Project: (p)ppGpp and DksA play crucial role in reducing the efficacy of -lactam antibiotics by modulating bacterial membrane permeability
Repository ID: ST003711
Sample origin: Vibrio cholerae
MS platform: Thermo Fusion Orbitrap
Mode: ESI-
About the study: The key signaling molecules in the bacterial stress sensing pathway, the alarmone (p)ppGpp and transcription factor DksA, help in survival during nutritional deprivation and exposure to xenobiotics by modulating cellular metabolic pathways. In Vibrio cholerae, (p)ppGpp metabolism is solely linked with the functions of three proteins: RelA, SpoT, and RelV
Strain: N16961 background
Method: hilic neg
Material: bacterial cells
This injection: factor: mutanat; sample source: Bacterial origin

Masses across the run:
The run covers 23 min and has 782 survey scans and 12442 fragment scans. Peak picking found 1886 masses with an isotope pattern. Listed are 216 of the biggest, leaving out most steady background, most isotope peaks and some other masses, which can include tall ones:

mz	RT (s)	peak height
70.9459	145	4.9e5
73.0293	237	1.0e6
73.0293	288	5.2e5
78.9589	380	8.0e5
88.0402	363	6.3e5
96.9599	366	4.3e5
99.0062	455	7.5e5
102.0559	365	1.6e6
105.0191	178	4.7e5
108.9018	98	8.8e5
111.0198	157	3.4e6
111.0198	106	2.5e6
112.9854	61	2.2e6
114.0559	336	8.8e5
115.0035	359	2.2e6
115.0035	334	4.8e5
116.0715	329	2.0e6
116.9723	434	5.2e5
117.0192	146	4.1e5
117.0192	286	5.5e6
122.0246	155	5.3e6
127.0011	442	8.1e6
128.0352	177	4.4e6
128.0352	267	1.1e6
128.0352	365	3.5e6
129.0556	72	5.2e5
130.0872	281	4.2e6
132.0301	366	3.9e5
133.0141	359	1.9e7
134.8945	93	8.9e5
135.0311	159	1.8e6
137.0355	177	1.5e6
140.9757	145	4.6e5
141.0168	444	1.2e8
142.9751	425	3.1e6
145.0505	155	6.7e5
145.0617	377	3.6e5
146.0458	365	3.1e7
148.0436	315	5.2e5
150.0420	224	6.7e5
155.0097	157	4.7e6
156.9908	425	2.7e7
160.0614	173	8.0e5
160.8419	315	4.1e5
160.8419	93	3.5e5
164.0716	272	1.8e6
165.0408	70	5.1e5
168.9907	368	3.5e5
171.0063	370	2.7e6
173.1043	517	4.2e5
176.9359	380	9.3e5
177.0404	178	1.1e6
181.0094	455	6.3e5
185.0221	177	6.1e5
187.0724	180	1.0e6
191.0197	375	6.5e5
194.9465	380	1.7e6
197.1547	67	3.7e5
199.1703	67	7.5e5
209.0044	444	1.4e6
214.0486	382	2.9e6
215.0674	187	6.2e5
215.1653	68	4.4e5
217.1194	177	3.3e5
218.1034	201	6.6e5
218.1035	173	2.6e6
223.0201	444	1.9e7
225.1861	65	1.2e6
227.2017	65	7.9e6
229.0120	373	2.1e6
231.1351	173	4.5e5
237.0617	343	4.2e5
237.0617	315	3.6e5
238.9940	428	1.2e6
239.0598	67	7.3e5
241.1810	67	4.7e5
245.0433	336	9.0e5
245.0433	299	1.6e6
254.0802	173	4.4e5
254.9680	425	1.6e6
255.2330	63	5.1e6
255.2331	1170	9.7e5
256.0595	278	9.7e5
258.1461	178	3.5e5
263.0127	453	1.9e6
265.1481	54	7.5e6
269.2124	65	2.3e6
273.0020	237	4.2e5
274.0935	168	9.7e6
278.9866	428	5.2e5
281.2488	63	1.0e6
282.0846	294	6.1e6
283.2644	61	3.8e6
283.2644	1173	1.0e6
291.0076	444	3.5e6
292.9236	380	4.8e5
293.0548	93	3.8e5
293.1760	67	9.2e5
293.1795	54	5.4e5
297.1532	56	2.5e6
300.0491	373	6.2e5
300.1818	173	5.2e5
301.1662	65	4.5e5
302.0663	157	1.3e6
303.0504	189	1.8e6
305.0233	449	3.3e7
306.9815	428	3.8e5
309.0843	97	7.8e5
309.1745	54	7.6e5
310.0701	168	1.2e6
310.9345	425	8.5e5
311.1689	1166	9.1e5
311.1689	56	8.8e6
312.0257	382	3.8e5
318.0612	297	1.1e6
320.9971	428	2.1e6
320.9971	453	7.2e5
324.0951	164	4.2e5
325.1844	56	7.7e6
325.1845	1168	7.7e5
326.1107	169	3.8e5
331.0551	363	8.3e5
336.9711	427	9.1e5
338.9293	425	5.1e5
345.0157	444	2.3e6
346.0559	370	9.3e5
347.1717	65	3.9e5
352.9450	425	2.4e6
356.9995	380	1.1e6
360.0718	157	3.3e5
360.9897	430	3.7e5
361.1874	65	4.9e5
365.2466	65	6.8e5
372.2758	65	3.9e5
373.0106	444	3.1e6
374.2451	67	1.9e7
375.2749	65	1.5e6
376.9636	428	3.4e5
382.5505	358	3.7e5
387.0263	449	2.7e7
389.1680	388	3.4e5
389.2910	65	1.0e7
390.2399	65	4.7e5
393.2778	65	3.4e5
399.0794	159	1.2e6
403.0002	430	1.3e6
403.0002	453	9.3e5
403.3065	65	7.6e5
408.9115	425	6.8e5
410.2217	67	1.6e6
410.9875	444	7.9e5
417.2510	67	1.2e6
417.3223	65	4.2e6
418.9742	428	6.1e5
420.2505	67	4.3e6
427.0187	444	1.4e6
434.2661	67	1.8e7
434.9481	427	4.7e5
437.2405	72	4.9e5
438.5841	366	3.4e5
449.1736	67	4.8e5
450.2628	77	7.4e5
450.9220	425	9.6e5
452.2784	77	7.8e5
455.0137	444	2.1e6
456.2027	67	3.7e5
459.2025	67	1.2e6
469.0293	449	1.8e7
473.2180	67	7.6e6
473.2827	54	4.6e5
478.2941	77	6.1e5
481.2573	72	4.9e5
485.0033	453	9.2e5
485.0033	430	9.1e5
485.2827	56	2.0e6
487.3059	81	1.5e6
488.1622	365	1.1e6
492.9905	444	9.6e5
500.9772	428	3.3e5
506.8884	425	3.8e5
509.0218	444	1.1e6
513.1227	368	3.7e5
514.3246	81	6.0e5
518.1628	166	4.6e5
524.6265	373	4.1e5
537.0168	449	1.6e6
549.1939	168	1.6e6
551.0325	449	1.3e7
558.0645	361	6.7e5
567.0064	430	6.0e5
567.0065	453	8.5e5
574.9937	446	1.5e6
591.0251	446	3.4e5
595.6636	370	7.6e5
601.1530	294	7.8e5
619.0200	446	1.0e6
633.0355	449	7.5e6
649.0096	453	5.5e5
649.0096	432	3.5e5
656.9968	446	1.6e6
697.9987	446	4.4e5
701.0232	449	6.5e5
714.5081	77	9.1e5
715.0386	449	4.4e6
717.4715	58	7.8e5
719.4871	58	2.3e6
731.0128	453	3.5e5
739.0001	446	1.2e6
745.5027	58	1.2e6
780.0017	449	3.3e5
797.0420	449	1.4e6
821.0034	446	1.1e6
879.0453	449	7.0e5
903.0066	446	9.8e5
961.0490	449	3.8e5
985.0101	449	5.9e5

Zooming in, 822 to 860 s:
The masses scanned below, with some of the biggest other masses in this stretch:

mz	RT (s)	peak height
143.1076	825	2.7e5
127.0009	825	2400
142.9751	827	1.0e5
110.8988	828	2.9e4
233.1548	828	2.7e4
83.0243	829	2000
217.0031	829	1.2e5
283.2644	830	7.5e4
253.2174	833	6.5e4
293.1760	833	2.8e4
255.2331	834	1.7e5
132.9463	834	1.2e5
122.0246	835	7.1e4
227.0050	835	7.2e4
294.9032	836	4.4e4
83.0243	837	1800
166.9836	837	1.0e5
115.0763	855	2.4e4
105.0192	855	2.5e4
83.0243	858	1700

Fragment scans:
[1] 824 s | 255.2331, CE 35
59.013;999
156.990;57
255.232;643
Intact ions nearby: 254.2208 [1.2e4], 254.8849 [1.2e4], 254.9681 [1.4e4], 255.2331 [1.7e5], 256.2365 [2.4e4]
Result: C16H31O2-; most likely C16H32O2 as [M-H]-. No structure assigned.
Peak assignments:
- 255.232 = C16H31O2- precursor
- 59.013 = C2H3O2-
Possible structures for C16H32O2 [M-H]- (probability):
- Tetradecyl acetate, CCCCCCCCCCCCCCOC(C)=O: 25%
- tetradecan-2-yl acetate, CCCCCCCCCCCCC(C)OC(C)=O: 4%
- tetradecan-6-yl acetate, CCCCCCCCC(CCCCC)OC(C)=O: 3%
- tetradecan-7-yl acetate, CCCCCCCC(CCCCCC)OC(C)=O: 3%
- none of these: 65%

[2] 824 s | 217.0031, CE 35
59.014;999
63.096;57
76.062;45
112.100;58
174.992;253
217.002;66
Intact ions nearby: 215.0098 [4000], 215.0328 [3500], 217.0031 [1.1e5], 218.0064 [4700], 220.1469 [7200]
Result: Precursor loses C2H2O to 174.992. Ranked ion formulas (unconfirmed): C4H11O6P2- 0.26. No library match.

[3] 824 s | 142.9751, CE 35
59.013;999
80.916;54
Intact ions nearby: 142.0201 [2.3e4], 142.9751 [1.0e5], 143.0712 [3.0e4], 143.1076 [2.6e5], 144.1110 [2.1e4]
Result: Best ion formula, uncertain: C2H4ClO5-. This ion alone may not settle the call. The spectrum may be mixed.

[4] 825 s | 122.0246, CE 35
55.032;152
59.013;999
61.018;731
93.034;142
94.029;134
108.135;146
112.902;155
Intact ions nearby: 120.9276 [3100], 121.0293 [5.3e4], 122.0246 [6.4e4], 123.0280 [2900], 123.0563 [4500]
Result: C6H4NO2-; most likely C6H5NO2 as [M-H]-. No structure assigned.

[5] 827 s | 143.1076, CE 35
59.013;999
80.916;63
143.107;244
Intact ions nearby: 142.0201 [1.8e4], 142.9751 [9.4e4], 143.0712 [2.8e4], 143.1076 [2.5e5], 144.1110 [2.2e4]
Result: C8H15O2-; most likely C8H16O2 as [M-H]-. No structure assigned. This scan alone may not settle the call.
Peak assignments:
- 143.107 = C8H15O2- precursor
- 59.013 = C2H3O2-
Possible structures for C8H16O2 [M-H]- (probability):
- Hexyl acetate, CCCCCCOC(C)=O: 22%
- none of these: 78%

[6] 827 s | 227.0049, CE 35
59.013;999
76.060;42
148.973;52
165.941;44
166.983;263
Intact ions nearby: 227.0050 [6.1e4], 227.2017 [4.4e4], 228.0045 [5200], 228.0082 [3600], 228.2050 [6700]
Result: Precursor loses C2H4O2 to 166.983. Ranked ion formulas (unconfirmed): C6H11O5S2- 0.59. If right, neutral C6H12O5S2, [M-H]-. If C6H11O5S2-: assigned product ions: 166.983 C4H7O3S2-, 148.973 C4H5O2S2-, 59.013 C2H3O2-. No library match.

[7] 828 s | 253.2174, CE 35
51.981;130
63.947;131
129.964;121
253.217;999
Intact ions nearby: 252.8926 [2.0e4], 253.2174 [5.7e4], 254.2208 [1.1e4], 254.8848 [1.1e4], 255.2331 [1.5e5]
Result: Best ion formula, uncertain: C16H29O2-.

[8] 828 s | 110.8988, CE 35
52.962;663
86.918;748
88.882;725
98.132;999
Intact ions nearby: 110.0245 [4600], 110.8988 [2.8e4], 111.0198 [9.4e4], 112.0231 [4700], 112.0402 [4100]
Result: Reads as inorganic or metal-containing ion. The spectrum may be mixed.

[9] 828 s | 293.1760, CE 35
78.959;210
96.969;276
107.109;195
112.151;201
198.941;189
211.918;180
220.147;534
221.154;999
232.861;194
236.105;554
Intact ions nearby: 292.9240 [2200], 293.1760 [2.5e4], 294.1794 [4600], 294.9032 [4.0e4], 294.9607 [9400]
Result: Composition C17H25O4-; not identified further. This scan alone may not settle the call.
Peak assignments:
- 236.105 = C13H16O4-•
- 221.154 = C14H21O2-
- 220.147 = C14H20O2-•

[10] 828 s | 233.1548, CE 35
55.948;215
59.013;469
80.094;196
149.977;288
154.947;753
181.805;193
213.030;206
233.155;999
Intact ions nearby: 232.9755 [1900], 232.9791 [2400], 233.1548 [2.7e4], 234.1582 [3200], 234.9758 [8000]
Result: Best ion formula, uncertain: C15H21O2-. This scan alone may not settle the call. Some main peaks are unassigned, so the spectrum may be mixed.

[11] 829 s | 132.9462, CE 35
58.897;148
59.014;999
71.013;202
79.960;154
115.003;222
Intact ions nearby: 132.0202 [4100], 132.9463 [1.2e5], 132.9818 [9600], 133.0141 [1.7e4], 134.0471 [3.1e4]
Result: No confident formula. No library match.

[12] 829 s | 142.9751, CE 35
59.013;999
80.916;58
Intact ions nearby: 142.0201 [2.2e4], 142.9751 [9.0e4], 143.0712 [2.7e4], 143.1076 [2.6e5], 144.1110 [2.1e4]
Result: Best ion formula, uncertain: C2H4ClO5-. This ion alone may not settle the call. The spectrum may be mixed.

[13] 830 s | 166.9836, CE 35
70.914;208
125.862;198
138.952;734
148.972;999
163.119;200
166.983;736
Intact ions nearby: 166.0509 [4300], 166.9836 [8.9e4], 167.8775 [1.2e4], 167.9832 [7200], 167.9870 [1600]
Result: Reads as inorganic or metal-containing ion.

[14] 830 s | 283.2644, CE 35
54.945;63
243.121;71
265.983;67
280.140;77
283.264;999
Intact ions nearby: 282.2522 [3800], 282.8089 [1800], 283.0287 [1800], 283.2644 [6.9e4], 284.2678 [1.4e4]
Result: Best ion formula, uncertain: C18H35O2-.

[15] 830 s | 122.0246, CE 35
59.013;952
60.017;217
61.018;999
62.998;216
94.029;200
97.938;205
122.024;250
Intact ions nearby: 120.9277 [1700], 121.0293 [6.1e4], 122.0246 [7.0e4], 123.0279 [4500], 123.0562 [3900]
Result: C6H4NO2-; most likely C6H5NO2 as [M-H]-. No structure assigned.

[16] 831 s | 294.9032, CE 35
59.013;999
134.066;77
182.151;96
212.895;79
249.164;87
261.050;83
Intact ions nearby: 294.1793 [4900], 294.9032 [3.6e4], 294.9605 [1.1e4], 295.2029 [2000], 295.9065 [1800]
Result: Probably not a sample metabolite as such: salt cluster ion, C4H6O8ClK2-. This scan alone may not settle the call.

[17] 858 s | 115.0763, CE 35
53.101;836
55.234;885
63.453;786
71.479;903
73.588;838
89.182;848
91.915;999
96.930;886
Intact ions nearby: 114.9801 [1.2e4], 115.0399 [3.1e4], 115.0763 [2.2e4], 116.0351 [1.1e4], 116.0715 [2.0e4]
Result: Composition C6H11O2-; not identified further. This scan alone may not settle the call. Some main peaks are unassigned, so the spectrum may be mixed. The spectrum may be mixed.

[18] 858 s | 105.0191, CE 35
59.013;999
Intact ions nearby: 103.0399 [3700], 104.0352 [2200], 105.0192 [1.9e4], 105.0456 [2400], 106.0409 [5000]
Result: Composition C3H5O4-; not identified further. This scan alone may not settle the call.
Peak assignments:
- 59.013 = C2H3O2-

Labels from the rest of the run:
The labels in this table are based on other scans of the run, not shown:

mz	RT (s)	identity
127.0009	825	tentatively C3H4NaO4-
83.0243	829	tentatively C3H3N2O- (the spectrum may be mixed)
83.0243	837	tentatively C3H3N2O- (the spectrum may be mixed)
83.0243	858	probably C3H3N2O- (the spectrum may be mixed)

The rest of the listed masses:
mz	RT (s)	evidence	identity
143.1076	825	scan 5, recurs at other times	probably C8H16O2 [M-H]- (perhaps background, or a peak's tail)
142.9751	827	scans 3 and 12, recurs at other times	tentatively C2H4ClO5- (the spectrum may be mixed) (perhaps background, or a peak's tail)
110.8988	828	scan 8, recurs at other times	probably an inorganic or metal-containing ion (perhaps background, or a peak's tail)
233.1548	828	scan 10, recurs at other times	tentatively C15H21O2- (the spectrum may be mixed) (perhaps background, or a peak's tail)
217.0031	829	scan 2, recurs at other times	unassigned (perhaps background, or a peak's tail)
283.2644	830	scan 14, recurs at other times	tentatively C18H35O2- (perhaps background, or a peak's tail)
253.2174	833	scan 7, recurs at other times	tentatively C16H29O2- (perhaps background, or a peak's tail)
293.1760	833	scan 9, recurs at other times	probably C17H25O4- (perhaps background, or a peak's tail)
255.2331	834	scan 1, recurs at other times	probably C16H32O2 [M-H]- (perhaps background, or a peak's tail)
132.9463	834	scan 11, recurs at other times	unassigned (perhaps background, or a peak's tail)
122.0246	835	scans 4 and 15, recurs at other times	probably C6H5NO2 [M-H]- (perhaps background, or a peak's tail)
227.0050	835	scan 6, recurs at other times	unassigned (perhaps background, or a peak's tail)
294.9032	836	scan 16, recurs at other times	probably a salt cluster ion (perhaps background, or a peak's tail)
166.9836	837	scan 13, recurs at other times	probably an inorganic or metal-containing ion (perhaps background, or a peak's tail)
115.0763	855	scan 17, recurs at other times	probably C6H11O2- (the spectrum may be mixed) (perhaps background, or a peak's tail)
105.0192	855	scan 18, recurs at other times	probably C3H5O4- (perhaps background, or a peak's tail)